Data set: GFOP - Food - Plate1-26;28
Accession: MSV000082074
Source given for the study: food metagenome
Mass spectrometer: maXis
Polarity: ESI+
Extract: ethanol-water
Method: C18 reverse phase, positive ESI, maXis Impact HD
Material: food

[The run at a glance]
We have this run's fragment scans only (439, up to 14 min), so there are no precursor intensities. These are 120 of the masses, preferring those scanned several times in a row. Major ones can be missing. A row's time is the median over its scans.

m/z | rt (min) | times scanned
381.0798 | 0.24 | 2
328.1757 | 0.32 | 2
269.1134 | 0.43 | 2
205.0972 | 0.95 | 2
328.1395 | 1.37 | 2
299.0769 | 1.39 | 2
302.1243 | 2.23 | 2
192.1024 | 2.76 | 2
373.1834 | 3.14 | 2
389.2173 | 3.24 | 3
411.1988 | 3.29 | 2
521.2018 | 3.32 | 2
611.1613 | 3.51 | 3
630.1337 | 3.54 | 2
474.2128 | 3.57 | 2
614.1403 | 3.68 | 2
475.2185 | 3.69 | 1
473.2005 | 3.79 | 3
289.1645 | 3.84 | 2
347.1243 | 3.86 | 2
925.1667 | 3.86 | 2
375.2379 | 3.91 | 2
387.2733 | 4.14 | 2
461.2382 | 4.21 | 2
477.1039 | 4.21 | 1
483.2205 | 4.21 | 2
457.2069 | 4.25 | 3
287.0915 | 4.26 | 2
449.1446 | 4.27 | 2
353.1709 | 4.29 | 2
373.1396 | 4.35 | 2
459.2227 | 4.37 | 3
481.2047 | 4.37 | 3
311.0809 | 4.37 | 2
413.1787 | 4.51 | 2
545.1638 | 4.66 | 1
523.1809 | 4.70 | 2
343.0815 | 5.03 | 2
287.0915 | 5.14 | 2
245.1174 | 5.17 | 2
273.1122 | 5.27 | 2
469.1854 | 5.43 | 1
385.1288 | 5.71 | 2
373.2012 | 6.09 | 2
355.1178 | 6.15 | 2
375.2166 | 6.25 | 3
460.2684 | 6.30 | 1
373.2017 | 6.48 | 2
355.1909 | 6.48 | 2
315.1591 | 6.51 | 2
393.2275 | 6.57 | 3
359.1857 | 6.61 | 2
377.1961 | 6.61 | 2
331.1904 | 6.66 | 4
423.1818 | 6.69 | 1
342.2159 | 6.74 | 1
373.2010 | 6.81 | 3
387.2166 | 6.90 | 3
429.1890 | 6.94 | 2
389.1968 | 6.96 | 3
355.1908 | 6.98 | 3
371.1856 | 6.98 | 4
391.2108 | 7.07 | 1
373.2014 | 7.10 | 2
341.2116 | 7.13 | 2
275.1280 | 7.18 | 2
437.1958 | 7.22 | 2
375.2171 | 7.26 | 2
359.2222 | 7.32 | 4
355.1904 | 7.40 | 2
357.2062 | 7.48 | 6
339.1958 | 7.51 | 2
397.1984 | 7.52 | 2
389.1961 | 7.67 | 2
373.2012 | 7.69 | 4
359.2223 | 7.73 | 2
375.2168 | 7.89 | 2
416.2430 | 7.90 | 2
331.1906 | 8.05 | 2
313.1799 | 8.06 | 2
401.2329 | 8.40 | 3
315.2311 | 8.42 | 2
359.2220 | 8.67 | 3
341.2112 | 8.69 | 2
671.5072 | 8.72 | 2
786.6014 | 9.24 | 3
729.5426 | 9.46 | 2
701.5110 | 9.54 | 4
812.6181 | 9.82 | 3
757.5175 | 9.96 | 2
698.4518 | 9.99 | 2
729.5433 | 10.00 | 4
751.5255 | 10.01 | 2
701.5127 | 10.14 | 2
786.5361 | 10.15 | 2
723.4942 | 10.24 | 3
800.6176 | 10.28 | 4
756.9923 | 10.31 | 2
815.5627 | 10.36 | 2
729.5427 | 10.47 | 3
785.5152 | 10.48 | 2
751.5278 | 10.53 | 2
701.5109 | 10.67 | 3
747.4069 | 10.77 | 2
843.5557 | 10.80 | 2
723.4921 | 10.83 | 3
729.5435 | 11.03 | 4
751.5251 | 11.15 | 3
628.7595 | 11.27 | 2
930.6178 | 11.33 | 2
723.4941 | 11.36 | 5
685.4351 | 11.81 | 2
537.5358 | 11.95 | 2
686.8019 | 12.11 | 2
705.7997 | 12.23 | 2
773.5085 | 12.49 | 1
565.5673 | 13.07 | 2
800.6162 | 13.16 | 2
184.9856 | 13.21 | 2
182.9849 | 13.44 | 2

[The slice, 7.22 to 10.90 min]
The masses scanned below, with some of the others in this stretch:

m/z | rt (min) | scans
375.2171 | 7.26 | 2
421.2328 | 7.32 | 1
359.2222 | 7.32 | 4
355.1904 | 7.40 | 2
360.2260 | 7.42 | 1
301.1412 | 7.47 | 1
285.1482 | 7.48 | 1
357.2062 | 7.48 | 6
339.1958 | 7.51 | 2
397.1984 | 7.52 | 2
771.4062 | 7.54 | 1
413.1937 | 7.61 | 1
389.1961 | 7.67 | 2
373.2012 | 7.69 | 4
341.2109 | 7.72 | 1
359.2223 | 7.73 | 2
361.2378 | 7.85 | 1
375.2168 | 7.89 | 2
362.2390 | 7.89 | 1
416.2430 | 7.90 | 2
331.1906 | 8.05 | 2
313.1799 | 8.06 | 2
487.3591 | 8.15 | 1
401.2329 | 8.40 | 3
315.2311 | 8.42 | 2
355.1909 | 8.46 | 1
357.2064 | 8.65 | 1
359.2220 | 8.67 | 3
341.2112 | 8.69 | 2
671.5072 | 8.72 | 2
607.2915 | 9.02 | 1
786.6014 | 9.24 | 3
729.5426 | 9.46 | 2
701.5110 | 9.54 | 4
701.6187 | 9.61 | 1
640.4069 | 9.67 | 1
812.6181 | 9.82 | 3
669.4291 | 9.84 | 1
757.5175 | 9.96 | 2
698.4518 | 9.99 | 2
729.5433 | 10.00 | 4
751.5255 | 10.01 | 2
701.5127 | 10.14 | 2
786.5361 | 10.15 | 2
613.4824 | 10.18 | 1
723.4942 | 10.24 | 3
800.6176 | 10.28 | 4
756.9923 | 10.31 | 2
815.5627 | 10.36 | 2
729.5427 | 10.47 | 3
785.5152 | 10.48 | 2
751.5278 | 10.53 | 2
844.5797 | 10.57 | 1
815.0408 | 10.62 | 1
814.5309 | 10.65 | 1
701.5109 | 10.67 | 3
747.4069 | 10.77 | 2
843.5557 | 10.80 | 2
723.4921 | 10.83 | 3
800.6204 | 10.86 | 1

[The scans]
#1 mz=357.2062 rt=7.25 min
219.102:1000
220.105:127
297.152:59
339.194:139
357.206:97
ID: Composition C22H29O4+; not identified further. Confidence 1.00.
Peak assignments:
  357.206: C22H29O4+ precursor
  339.194: C22H27O3+ loss of H2O
  219.102: C13H15O3+

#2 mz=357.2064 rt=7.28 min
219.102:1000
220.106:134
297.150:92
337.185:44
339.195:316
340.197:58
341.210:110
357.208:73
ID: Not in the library, but it fragments like Cannabigerolic acid (CCCCCc1cc(O)c(CC=C(C)CCC=C(C)C)c(O)c1C(=O)O) offset by -4.0313 = -H4. Likely C22H28O4, observed as [M+H]+. Suggests four fewer hydrogens (two more double bonds or rings). The formula is firmer than the structure.
Peak assignments:
  357.208: C22H29O4+ precursor
  339.195: C22H27O3+ loss of H2O
  219.102: C13H15O3+

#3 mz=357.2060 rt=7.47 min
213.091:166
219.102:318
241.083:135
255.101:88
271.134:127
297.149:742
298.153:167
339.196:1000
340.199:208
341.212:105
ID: Composition C22H29O4+; not identified further. Confidence 1.00.
Peak assignments:
  339.196: C22H27O3+ loss of H2O
  297.149: C19H21O3+ loss of C3H8O
  271.134: C17H19O3+ loss of C5H10O
  255.101: C16H15O3+
  219.102: C13H15O3+
  213.091: C14H13O2+

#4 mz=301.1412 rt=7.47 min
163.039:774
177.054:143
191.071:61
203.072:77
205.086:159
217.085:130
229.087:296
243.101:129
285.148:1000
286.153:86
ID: Tentative composition C16H22NaO4+.

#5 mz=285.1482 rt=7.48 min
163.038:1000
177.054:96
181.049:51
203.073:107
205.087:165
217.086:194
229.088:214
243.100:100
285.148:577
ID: Composition C18H21O3+; not identified further. Confidence 0.98.
Peak assignments:
  285.148: C18H21O3+ precursor
  217.086: C13H13O3+ loss of C5H8
  177.054: C10H9O3+
  163.038: C9H7O3+

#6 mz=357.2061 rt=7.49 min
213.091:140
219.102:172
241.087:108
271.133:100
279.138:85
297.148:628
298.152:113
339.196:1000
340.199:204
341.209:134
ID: Composition C22H29O4+; not identified further. Confidence 1.00.
Peak assignments:
  339.196: C22H27O3+ loss of H2O
  297.148: C19H21O3+ loss of C3H8O
  279.138: C19H19O2+
  271.133: C17H19O3+ loss of C5H10O
  241.087: C15H13O3+
  219.102: C13H15O3+
  213.091: C14H13O2+

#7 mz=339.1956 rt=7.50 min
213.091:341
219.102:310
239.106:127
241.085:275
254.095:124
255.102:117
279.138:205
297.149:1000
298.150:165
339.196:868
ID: Composition C22H27O3+; not identified further. Confidence 1.00.
Peak assignments:
  339.196: C22H27O3+ precursor
  297.149: C19H21O3+ loss of C3H6
  279.138: C19H19O2+ loss of C3H8O
  255.102: C16H15O3+ loss of C6H12
  241.085: C15H13O3+ loss of C7H14
  239.106: C16H15O2+
  219.102: C13H15O3+
  213.091: C14H13O2+

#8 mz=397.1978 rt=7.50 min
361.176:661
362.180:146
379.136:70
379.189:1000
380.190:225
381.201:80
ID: Losses from the precursor: 2 H2O to 361.176. Formula candidates: C17H34O8P+, score 0.61; C22H30NaO5+, score 0.35. If right, neutral C17H33O8P, [M+H]+. If C17H34O8P+: fragment formulas: 379.189 C17H32O7P+, 361.176 C17H30O6P+.

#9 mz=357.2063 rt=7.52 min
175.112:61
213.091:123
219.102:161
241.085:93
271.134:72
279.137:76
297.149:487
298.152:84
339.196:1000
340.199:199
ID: Composition C22H29O4+; not identified further. Confidence 1.00.
Peak assignments:
  339.196: C22H27O3+ loss of H2O
  297.149: C19H21O3+ loss of C3H8O
  279.137: C19H19O2+
  241.085: C15H13O3+
  219.102: C13H15O3+
  213.091: C14H13O2+
  175.112: C12H15O+

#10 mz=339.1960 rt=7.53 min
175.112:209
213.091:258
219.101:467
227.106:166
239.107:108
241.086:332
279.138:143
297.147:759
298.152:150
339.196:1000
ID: Composition C22H27O3+; not identified further. Confidence 1.00.
Peak assignments:
  339.196: C22H27O3+ precursor
  297.147: C19H21O3+ loss of C3H6
  279.138: C19H19O2+ loss of C3H8O
  241.086: C15H13O3+ loss of C7H14
  239.107: C16H15O2+
  227.106: C15H15O2+
  219.101: C13H15O3+
  213.091: C14H13O2+
  175.112: C12H15O+

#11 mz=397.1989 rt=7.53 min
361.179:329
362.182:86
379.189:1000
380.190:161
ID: Losses from the precursor: H2O to 379.189. Formula candidates: C17H34O8P+, score 0.90. If right, neutral C17H33O8P, [M+H]+. If C17H34O8P+: fragment formulas: 379.189 C17H32O7P+, 361.179 C17H30O6P+.

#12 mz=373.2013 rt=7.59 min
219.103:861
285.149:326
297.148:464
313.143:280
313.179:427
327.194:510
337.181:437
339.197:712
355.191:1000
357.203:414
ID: Ion C22H29O5+, likely [M+H]+ of C22H28O5; structure open. A better scan would help confirm this. Confidence 0.75.
Possible structures for C22H28O5 [M+H]+ (probability):
  Dihydrocostatolide, CCCc1cc(=O)oc2c3c(c4c(c12)OC(C)(C)CC4)OC(C)C(C)C3O: 20%
  CCCOc1cc(O)c2c(c1)C=CCCCC(=O)C=CC(C)C(C)OC2=O: 4%
  none of these: 76%
Peak assignments:
  355.191: C22H27O4+ loss of H2O
  327.194: C21H27O3+ loss of CH2O2
  313.179: C20H25O3+ loss of C2H4O2
  313.143: C19H21O4+ loss of C3H8O
  297.148: C19H21O3+ loss of C3H8O2
  285.149: C18H21O3+ loss of C4H8O2

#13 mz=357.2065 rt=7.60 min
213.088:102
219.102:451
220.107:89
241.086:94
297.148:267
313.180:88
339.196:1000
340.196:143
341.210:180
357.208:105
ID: Ion C22H29O4+, likely [M+H]+ of C22H28O4; structure open. Confidence 0.85.
Possible structures for C22H28O4 [M+H]+ (probability):
  C=C(C)C1CCC(C)=CC1c1c(O)cc(C=CCCC)c(C(=O)O)c1O: 6%
  CCCCCc1cc2c(c(O)c1C(=O)O)C1=C3C(CCC3(C)O2)C1(C)C: 6%
  CCCCCc1cc2c(c(O)c1C(=O)O)C1=C(CCC(C)=C1)C(C)(C)O2: 5%
  CC#CCCCC1(C)C=Cc2c(cc(CCCCC)c(C(=O)O)c2O)O1: 4%
  none of these: 79%
Peak assignments:
  357.208: C22H29O4+ precursor
  339.196: C22H27O3+ loss of H2O
  313.180: C20H25O3+ loss of C2H4O
  297.148: C19H21O3+ loss of C3H8O
  241.086: C15H13O3+

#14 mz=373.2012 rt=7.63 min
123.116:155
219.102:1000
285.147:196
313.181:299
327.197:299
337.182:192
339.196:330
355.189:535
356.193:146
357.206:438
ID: Composition C22H29O5+; not identified further. Confidence 0.99.
Peak assignments:
  355.189: C22H27O4+ loss of H2O
  285.147: C18H21O3+ loss of C4H8O2
  219.102: C13H15O3+
  123.116: C9H15+

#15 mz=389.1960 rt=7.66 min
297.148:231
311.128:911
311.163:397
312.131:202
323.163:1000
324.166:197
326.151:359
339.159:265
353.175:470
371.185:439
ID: Composition C22H29O6+; not identified further. Confidence 0.97.
Peak assignments:
  371.185: C22H27O5+ loss of H2O
  353.175: C22H25O4+ loss of 2 H2O
  339.159: C21H23O4+
  326.151: C20H22O4+•
  323.163: C21H23O3+
  311.163: C20H23O3+ loss of C2H6O3
  311.128: C19H19O4+
  297.148: C19H21O3+ loss of C3H8O3

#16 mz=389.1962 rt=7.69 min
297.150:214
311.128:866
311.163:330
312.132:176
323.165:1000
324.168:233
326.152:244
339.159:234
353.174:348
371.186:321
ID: Composition C22H29O6+; not identified further. Confidence 0.97.
Peak assignments:
  371.186: C22H27O5+ loss of H2O
  353.174: C22H25O4+ loss of 2 H2O
  339.159: C21H23O4+
  326.152: C20H22O4+•
  323.165: C21H23O3+
  311.163: C20H23O3+ loss of C2H6O3
  311.128: C19H19O4+
  297.150: C19H21O3+ loss of C3H8O3

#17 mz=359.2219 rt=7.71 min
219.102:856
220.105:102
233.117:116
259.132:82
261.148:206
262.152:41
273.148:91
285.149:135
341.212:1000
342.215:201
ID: C22H30O4, [M+H]+: Cannabidiolic acid or an isomer (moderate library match). C=C(C)C1CCC(C)=CC1c1c(O)cc(CCCCC)c(C(=O)O)c1O. Compound class: Benzene and substituted derivatives.
Peak assignments:
  341.212: C22H29O3+ loss of H2O
  285.149: C18H21O3+ loss of C4H10O
  273.148: C17H21O3+ loss of C5H10O
  261.148: C16H21O3+ loss of C6H10O
  233.117: C14H17O3+
  219.102: C13H15O3+

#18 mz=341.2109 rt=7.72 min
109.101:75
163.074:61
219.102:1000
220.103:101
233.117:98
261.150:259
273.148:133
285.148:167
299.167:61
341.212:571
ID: Elutes with scan 17, and the two masses fit one molecule, C22H30O4, as [M+H]+ there and [M+H-H2O]+ here. So this ion is probably C22H29O3+.
Peak assignments:
  341.212: C22H29O3+ precursor
  285.148: C18H21O3+ loss of C4H8
  273.148: C17H21O3+ loss of C5H8
  233.117: C14H17O3+
  219.102: C13H15O3+
  109.101: C8H13+

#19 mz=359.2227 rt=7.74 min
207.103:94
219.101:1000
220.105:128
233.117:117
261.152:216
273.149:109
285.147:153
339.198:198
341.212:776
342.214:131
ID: [M+H]+ of C22H30O4; a weak lead is Cannabidiolic acid, C=C(C)C1CCC(C)=CC1c1c(O)cc(CCCCC)c(C(=O)O)c1O or something close to it.

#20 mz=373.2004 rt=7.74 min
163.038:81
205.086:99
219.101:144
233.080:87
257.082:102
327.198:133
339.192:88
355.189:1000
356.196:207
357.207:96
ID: Ion C22H29O5+, likely [M+H]+ of C22H28O5; structure open. Confidence 0.76.
Possible structures for C22H28O5 [M+H]+ (probability):
  Dihydrocostatolide, CCCc1cc(=O)oc2c3c(c4c(c12)OC(C)(C)CC4)OC(C)C(C)C3O: 23%
  CCCOc1cc(O)c2c(c1)C=CCCCC(=O)C=CC(C)C(C)OC2=O: 5%
  none of these: 72%
Peak assignments:
  355.189: C22H27O4+ loss of H2O
  219.101: C13H15O3+
  205.086: C12H13O3+

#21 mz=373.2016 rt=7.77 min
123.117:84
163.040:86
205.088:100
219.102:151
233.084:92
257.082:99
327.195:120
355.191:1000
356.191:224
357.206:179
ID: Ion C22H29O5+, likely [M+H]+ of C22H28O5; structure open. Confidence 0.73.
Possible structures for C22H28O5 [M+H]+ (probability):
  Dihydrocostatolide, CCCc1cc(=O)oc2c3c(c4c(c12)OC(C)(C)CC4)OC(C)C(C)C3O: 23%
  CCCOc1cc(O)c2c(c1)C=CCCCC(=O)C=CC(C)C(C)OC2=O: 5%
  none of these: 72%
Peak assignments:
  355.191: C22H27O4+ loss of H2O
  327.195: C21H27O3+ loss of CH2O2
  257.082: C15H13O4+
  219.102: C13H15O3+
  123.117: C9H15+

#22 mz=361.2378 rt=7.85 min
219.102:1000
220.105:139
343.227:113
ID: Ion C22H33O4+, likely [M+H]+ of C22H32O4; structure open. Confidence 0.88.
Possible structures for C22H32O4 [M+H]+ (probability):
  Cannabigerolic acid, CCCCCc1cc(O)c(CC=C(C)CCC=C(C)C)c(O)c1C(=O)O: 26%
  CCCCCc1cc2c(c(O)c1C(=O)O)CC=C(C)CCCC(C)(C)O2: 4%
  none of these: 70%
Peak assignments:
  343.227: C22H31O3+ loss of H2O
  219.102: C13H15O3+

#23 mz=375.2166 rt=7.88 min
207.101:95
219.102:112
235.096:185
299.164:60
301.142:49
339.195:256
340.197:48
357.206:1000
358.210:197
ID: Ion C22H31O5+, likely [M+H]+ of C22H30O5; structure open. Confidence 0.96.
Possible structures for C22H30O5 [M+H]+ (probability):
  C=C(C)C1CCC(C)(O)C2Oc3cc(CCCCC)c(C(=O)O)c(O)c3C12: 8%
  Cannabielsoic acid B, C=C(C)C1CCC(C)(O)C2Oc3c(C(=O)O)c(CCCCC)cc(O)c3C12: 6%
  CCCCCc1cc2c(c(O)c1C(=O)O)C1C=C(C)CCC1(O)C(C)(C)O2: 5%
  none of these: 81%
Peak assignments:
  357.206: C22H29O4+ loss of H2O
  339.195: C22H27O3+ loss of 2 H2O
  301.142: C18H21O4+ loss of C4H10O
  299.164: C19H23O3+ loss of C3H8O2
  235.096: C13H15O4+
  219.102: C13H15O3+
  207.101: C12H15O3+

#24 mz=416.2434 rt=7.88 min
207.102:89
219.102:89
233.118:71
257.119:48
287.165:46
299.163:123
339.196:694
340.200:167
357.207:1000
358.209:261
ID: Ion C24H34NO5+, likely [M+NH4]+ of C24H30O5; structure open. Confidence 0.78.
Peak assignments:
  357.207: C22H29O4+ loss of C2H5NO
  339.196: C22H27O3+ loss of C2H7NO2
  299.163: C19H23O3+
  287.165: C18H23O3+
  233.118: C14H17O3+
  219.102: C13H15O3+
  207.102: C12H15O3+

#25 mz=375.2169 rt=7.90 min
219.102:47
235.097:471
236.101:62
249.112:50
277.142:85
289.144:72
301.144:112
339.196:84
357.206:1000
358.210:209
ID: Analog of Cannabidiolic acid (C=C(C)C1CCC(C)=CC1c1c(O)cc(CCCCC)c(C(=O)O)c1O); mass difference +15.9949, +O. That gives C22H30O5 ([M+H]+). The scaffold is a hypothesis.
Peak assignments:
  357.206: C22H29O4+ loss of H2O
  301.144: C18H21O4+ loss of C4H10O
  289.144: C17H21O4+ loss of C5H10O
  277.142: C16H21O4+ loss of C6H10O
  249.112: C14H17O4+
  235.097: C13H15O4+
  219.102: C13H15O3+

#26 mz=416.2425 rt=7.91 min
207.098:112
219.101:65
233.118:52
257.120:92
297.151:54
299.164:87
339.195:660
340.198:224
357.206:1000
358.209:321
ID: Ion C24H34NO5+, likely [M+NH4]+ of C24H30O5; structure open. Confidence 0.78.
Peak assignments:
  357.206: C22H29O4+ loss of C2H5NO
  339.195: C22H27O3+ loss of C2H7NO2
  299.164: C19H23O3+
  233.118: C14H17O3+
  219.101: C13H15O3+

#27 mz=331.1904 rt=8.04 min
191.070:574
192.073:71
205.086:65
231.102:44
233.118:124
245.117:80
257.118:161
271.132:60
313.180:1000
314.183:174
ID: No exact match. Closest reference: Cannabidiolic acid, C=C(C)C1CCC(C)=CC1c1c(O)cc(CCCCC)c(C(=O)O)c1O ([M+H]+ 359.2217), shifted by -28.0313 (-C2H4). Formula C20H26O4, [M+H]+. The link is tentative.
Peak assignments:
  313.180: C20H25O3+ loss of H2O
  271.132: C17H19O3+ loss of C3H8O
  245.117: C15H17O3+ loss of C5H10O
  233.118: C14H17O3+ loss of C6H10O
  205.086: C12H13O3+
  191.070: C11H11O3+

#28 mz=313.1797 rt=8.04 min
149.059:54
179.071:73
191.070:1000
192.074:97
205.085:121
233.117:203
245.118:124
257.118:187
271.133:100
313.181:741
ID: Comes out with scan 27, and together they fit one molecule, C20H26O4, as [M+H]+ there and [M+H-H2O]+ here. So this ion is probably C20H25O3+.
Possible structures (probability):
  Cannabidivarinic acid, C=C(C)C1CCC(C)=CC1c1c(O)cc(CCC)c(C(=O)O)c1O as [M+H-H2O]+: 21%
  C=C(C)C1CCC(C)=CC1c1c(O)cc(C=CC(C)=O)cc1O as [M+H]+: 19%
  CCCc1cc2c(c(O)c1C(=O)O)C1C=C(C)CCC1C(C)(C)O2 as [M+H-H2O]+: 5%
  none of these: 55%
Peak assignments:
  313.181: C20H25O3+ precursor
  271.133: C17H19O3+ loss of C3H6
  257.118: C16H17O3+ loss of C4H8
  233.117: C14H17O3+ loss of C6H8
  205.085: C12H13O3+
  191.070: C11H11O3+
  149.059: C9H9O2+

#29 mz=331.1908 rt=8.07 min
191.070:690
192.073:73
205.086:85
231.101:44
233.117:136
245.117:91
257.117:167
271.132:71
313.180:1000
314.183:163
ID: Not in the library, but it fragments like Cannabidiolic acid (C=C(C)C1CCC(C)=CC1c1c(O)cc(CCCCC)c(C(=O)O)c1O) offset by -28.0313 = -C2H4. Likely C20H26O4, observed as [M+H]+. The link is tentative.
Peak assignments:
  313.180: C20H25O3+ loss of H2O
  271.132: C17H19O3+ loss of C3H8O
  257.117: C16H17O3+ loss of C4H10O
  245.117: C15H17O3+ loss of C5H10O
  233.117: C14H17O3+ loss of C6H10O
  205.086: C12H13O3+
  191.070: C11H11O3+

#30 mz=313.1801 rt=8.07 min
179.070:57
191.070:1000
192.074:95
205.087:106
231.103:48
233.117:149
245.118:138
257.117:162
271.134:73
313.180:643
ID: Comes out with scan 27, and together they fit one molecule, C20H26O4, as [M+H]+ there and [M+H-H2O]+ here. So this ion is probably C20H25O3+.
Possible structures (probability):
  Cannabidivarinic acid, C=C(C)C1CCC(C)=CC1c1c(O)cc(CCC)c(C(=O)O)c1O as [M+H-H2O]+: 21%
  C=C(C)C1CCC(C)=CC1c1c(O)cc(C=CC(C)=O)cc1O as [M+H]+: 19%
  CCCc1cc2c(c(O)c1C(=O)O)C1C=C(C)CCC1C(C)(C)O2 as [M+H-H2O]+: 5%
  none of these: 55%
Peak assignments:
  313.180: C20H25O3+ precursor
  257.117: C16H17O3+ loss of C4H8
  245.118: C15H17O3+ loss of C5H8
  233.117: C14H17O3+ loss of C6H8
  191.070: C11H11O3+
  179.070: C10H11O3+

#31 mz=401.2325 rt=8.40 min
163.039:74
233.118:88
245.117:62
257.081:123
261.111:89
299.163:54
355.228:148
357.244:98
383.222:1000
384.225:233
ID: Composition C24H33O5+; not identified further. Confidence 0.98.
Peak assignments:
  383.222: C24H31O4+ loss of H2O
  357.244: C23H33O3+ loss of CO2
  299.163: C19H23O3+
  261.111: C15H17O4+
  257.081: C15H13O4+
  245.117: C15H17O3+
  233.118: C14H17O3+
  163.039: C9H7O3+

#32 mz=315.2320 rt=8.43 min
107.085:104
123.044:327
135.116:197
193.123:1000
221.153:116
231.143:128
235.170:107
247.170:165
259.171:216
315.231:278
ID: Ion C21H31O2+, likely [M+H]+ of C21H30O2; structure open. Confidence 0.98.
Possible structures for C21H30O2 [M+H]+ (probability):
  Cannabidiol, C=C(C)C1CCC(C)=CC1c1c(O)cc(CCCCC)cc1O: 17%
  delta9-Tetrahydrocannabinol, CCCCCc1cc(O)c2c(c1)OC(C)(C)C1CCC(C)=CC21: 15%
  Abnormal cannabidiol, C=C(C)C1CCC(C)=CC1c1c(O)cc(O)cc1CCCCC: 8%
  Isotetrahydrocannabinol, C=C(C)C1CCC2(C)CC1c1c(O)cc(CCCCC)cc1O2: 6%
  CC=CC1CCC(C)=CC1c1c(O)cc(CCCCC)cc1O: 4%
  none of these: 50%
Peak assignments:
  315.231: C21H31O2+ precursor
  247.170: C16H23O2+ loss of C5H8
  235.170: C15H23O2+ loss of C6H8
  221.153: C14H21O2+ loss of C7H10
  193.123: C12H17O2+
  135.116: C10H15+
  123.044: C7H7O2+
  107.085: C8H11+

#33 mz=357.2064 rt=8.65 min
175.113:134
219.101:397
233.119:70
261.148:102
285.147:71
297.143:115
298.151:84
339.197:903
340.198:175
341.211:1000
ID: Composition C22H29O4+; not identified further.

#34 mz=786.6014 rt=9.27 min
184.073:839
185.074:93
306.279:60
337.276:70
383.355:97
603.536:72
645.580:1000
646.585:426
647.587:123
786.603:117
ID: Composition C44H85NO8P+; not identified further. Confidence 1.00. Class: Glycerophospholipids.
Peak assignments:
  786.603: C44H85NO8P+ precursor
  645.580: C42H77O4+
  603.536: C39H71O4+
  306.279: C20H36NO+
  184.073: C5H15NO4P+

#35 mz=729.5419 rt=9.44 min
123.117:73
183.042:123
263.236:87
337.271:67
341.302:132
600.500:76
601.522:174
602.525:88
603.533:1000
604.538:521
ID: [M+H]+ of C41H77O8P; a weak lead is CCCCCC=CCC=CCCCCCCCC(=O)OC(COC(=O)CCCCCCCCCCCCCCCCC)COP(=O)(O)OCC or something close to it. Confidence 0.63.
Peak assignments:
  603.533: C39H71O4+
  263.236: C18H31O+
  183.042: C5H12O5P+
  123.117: C9H15+

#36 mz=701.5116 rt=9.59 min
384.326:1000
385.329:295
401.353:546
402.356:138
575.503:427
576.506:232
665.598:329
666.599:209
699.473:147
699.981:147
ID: Composition C39H74O8P+; not identified further.

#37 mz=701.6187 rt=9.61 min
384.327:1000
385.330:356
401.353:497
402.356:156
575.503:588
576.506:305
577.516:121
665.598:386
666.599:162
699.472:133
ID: Tentative composition C44H81N2O4+. Confidence 0.52.
Possible structures for C44H80N2O4 [M+H]+ (probability):
  CCCCCCC(O)CCCCCCCCCCC(=O)NCc1cccc(CNC(=O)CCCCCCCCCCC(O)CCCCCC)c1: 14%
  CCCCCCC(O)CCCCCCCCCCC(=O)NCc1ccc(CNC(=O)CCCCCCCCCCC(O)CCCCCC)cc1: 8%
  none of these: 78%
Peak assignments:
  665.598: C44H77N2O2+ loss of 2 H2O
  575.503: C37H67O4+
  401.353: C26H45N2O+
  384.327: C26H42NO+

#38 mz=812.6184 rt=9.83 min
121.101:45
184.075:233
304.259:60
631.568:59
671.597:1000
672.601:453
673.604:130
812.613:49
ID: Composition C46H87NO8P+; not identified further. Confidence 0.98. Class: Glycerophospholipids.
Peak assignments:
  812.613: C46H87NO8P+ precursor
  671.597: C44H79O4+
  184.075: C12H10NO+
  121.101: C9H13+

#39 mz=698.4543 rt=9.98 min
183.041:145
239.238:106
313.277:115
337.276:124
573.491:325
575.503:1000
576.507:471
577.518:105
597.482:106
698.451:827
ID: Tentative composition C41H65NO6P+. This ion alone may not settle the call.

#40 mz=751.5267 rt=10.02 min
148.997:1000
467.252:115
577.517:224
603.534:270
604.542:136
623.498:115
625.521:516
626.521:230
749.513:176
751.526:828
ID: Ion C41H77NaO8P+, likely [M+Na]+ of C41H77O8P; structure open. Confidence 0.97. Class: Glycerophospholipids.
Peak assignments:
  751.526: C41H77NaO8P+ precursor
  604.542: C39H72O4+•
  467.252: C23H41NaO6P+
  148.997: C2H7NaO4P+

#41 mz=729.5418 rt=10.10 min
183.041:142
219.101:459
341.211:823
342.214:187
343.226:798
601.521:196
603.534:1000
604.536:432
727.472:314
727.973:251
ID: Comes out with scan 40, and together they fit one molecule, C41H77O8P, as [M+Na]+ there and [M+H]+ here. The ion is then C41H78O8P+.
Peak assignments:
  603.534: C39H71O4+
  601.521: C39H69O4+
  343.226: C22H31O3+
  341.211: C22H29O3+
  219.101: C13H15O3+
  183.041: C5H12O5P+

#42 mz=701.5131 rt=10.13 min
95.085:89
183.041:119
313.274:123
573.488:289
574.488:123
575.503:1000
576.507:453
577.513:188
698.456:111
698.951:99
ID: [M+H]+ of C39H73O8P; a weak lead is 1-palmitoyl-2-linoleoyl-glycero-3-phosphoethanol, CCCCCC=CCC=CCCCCCCCC(=O)OC(COC(=O)CCCCCCCCCCCCCCC)COP(=O)(O)OCC or something close to it. Confidence 0.55. Class: Glycerophospholipids.
Peak assignments:
  575.503: C37H67O4+
  573.488: C37H65O4+
  313.274: C19H37O3+
  183.041: C5H12O5P+
  95.085: C7H11+

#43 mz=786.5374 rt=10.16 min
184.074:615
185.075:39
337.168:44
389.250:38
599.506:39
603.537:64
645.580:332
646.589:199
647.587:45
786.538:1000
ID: Tentative composition C44H78NNaO7P+. This ion alone may not settle the call. Confidence 0.77.
Peak assignments:
  786.538: C44H78NNaO7P+ precursor
  646.589: C43H77NNaO+

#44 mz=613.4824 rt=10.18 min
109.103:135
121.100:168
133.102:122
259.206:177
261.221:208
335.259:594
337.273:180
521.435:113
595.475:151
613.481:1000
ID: Ion C39H65O5+, likely [M+H]+ of C39H64O5; structure open. Confidence 0.91. Class: Glycerolipids.
Peak assignments:
  613.481: C39H65O5+ precursor
  521.435: C36H57O2+ loss of C3H8O3
  337.273: C21H37O3+
  335.259: C21H35O3+
  261.221: C18H29O+
  259.206: C18H27O+
  133.102: C10H13+
  121.100: C9H13+

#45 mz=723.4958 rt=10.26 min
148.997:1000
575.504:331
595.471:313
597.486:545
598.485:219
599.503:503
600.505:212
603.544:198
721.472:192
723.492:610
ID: [M+Na]+ of C39H73O8P; a weak lead is CCCCCC=CCC=CCCCCCCCC(=O)OCC(COP(=O)(O)OCC)OC(=O)CCCCCCCCCCCCCCC or something close to it. This ion alone may not settle the call. Confidence 0.50.
Peak assignments:
  723.492: C39H73NaO8P+ precursor
  599.503: C37H68NaO4+
  575.504: C37H67O4+
  148.997: C2H7NaO4P+

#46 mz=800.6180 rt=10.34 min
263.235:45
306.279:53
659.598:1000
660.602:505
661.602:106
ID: Lipid: PE 40:2 (C45H86NO8P, [M+H]+).
Peak assignments:
  660.602: C43H80O4+•
  659.598: C43H79O4+
  306.279: C20H36NO+

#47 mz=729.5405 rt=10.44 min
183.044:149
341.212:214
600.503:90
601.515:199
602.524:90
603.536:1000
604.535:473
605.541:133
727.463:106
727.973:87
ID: [M+H]+ of C41H77O8P; a weak lead is CCCCCC=CCC=CCCCCCCCC(=O)OC(COC(=O)CCCCCCCCCCCCCCCCC)COP(=O)(O)OCC or something close to it. Confidence 0.62.
Peak assignments:
  603.536: C39H71O4+
  341.212: C22H29O3+
  183.044: C12H7O2+

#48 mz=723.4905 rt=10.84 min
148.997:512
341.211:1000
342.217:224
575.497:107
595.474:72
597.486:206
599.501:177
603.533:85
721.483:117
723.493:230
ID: Tentative composition C39H73NaO8P+. This ion alone may not settle the call. Confidence 0.54.
Peak assignments:
  723.493: C39H73NaO8P+ precursor
  603.533: C37H72NaO4+
  599.501: C37H68NaO4+
  341.211: C22H29O3+
  148.997: C2H7NaO4P+

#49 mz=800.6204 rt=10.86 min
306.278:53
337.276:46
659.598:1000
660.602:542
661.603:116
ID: Lipid: PE 40:2 (C45H86NO8P, [M+H]+).
Peak assignments:
  660.602: C43H80O4+•
  659.598: C43H79O4+
  306.278: C20H36NO+

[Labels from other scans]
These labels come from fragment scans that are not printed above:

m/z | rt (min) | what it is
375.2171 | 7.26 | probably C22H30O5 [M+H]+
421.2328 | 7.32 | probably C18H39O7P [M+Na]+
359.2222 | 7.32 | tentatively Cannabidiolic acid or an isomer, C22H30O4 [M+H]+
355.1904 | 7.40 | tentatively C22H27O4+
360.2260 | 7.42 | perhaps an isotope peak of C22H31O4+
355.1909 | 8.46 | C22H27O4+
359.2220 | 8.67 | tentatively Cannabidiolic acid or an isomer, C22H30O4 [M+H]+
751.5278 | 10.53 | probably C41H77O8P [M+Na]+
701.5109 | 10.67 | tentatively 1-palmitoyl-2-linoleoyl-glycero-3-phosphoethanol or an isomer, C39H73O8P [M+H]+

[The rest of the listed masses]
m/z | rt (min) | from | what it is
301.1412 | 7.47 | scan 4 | tentatively C16H22NaO4+
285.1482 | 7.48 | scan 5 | C18H21O3+
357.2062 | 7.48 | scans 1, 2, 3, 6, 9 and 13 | probably C22H28O4 [M+H]+
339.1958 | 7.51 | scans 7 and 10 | C22H27O3+
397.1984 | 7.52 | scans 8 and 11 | unassigned
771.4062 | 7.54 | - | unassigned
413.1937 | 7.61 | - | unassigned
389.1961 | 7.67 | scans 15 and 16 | C22H29O6+
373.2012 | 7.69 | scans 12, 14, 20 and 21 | probably C22H28O5 [M+H]+
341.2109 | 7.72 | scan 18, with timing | probably [M+H-H2O]+ of the molecule that gives 359.2223 (tentatively Cannabidiolic acid or an isomer)
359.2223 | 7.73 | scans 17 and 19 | tentatively Cannabidiolic acid or an isomer, C22H30O4 [M+H]+
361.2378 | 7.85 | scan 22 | probably C22H32O4 [M+H]+
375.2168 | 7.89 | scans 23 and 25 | probably C22H30O5 [M+H]+
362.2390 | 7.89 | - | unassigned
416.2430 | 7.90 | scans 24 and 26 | probably C24H30O5 [M+NH4]+
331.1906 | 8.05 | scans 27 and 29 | probably C20H26O4 [M+H]+
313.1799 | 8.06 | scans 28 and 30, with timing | probably [M+H-H2O]+ of the molecule that gives 331.1906 (C20H26O4)
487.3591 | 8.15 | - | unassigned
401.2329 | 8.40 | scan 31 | C24H33O5+
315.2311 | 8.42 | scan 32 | probably C21H30O2 [M+H]+
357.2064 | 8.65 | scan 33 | probably C22H29O4+
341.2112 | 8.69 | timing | probably [M+H-H2O]+ of the molecule that gives 359.2220 (tentatively Cannabidiolic acid or an isomer)
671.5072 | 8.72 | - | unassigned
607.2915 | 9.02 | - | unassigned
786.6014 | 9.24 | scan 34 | C44H85NO8P+
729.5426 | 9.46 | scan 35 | tentatively CCCCCC=CCC=CCCCCCCCC(=O)OC(COC(=O)CCCCCCCCCCCCCCCCC)COP(=O)(O)OCC or an isomer, C41H77O8P [M+H]+
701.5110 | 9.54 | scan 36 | probably C39H74O8P+
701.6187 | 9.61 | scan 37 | tentatively C44H81N2O4+
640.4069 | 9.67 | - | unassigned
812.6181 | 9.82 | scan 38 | C46H87NO8P+
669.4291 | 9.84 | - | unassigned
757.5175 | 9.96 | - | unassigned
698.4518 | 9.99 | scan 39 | tentatively C41H65NO6P+
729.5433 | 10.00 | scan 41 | probably C41H77O8P [M+H]+
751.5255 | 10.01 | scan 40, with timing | probably [M+Na]+ of the molecule that gives 729.5433 (C41H77O8P)
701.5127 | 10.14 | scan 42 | tentatively 1-palmitoyl-2-linoleoyl-glycero-3-phosphoethanol or an isomer, C39H73O8P [M+H]+
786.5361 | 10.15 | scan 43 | tentatively C44H78NNaO7P+
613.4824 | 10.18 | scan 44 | probably C39H64O5 [M+H]+
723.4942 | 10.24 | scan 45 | tentatively CCCCCC=CCC=CCCCCCCCC(=O)OCC(COP(=O)(O)OCC)OC(=O)CCCCCCCCCCCCCCC or an isomer, C39H73O8P [M+Na]+
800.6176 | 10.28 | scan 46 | PE 40:2, C45H86NO8P [M+H]+
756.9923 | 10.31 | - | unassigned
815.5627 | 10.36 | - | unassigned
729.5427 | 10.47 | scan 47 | tentatively CCCCCC=CCC=CCCCCCCCC(=O)OC(COC(=O)CCCCCCCCCCCCCCCCC)COP(=O)(O)OCC or an isomer, C41H77O8P [M+H]+
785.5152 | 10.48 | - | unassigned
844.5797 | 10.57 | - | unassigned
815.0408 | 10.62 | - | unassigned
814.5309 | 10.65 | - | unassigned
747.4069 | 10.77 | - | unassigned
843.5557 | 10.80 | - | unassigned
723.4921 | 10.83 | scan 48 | tentatively C39H73NaO8P+
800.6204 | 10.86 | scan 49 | PE 40:2, C45H86NO8P [M+H]+

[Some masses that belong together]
- At 7.73 min, 2 masses probably come from one molecule, tentatively Cannabidiolic acid or an isomer (C22H30O4): 359.2223 [M+H]+ and 341.2109 [M+H-H2O]+.
- At 8.05 min, 2 masses probably come from one molecule, C20H26O4: 331.1906 [M+H]+ and 313.1799 [M+H-H2O]+.
- At 8.67 min, 2 masses probably come from one molecule, tentatively Cannabidiolic acid or an isomer (C22H30O4): 359.2220 [M+H]+ and 341.2112 [M+H-H2O]+.
- At 10.00 min, 2 masses probably come from one molecule, C41H77O8P: 729.5433 [M+H]+ and 751.5255 [M+Na]+.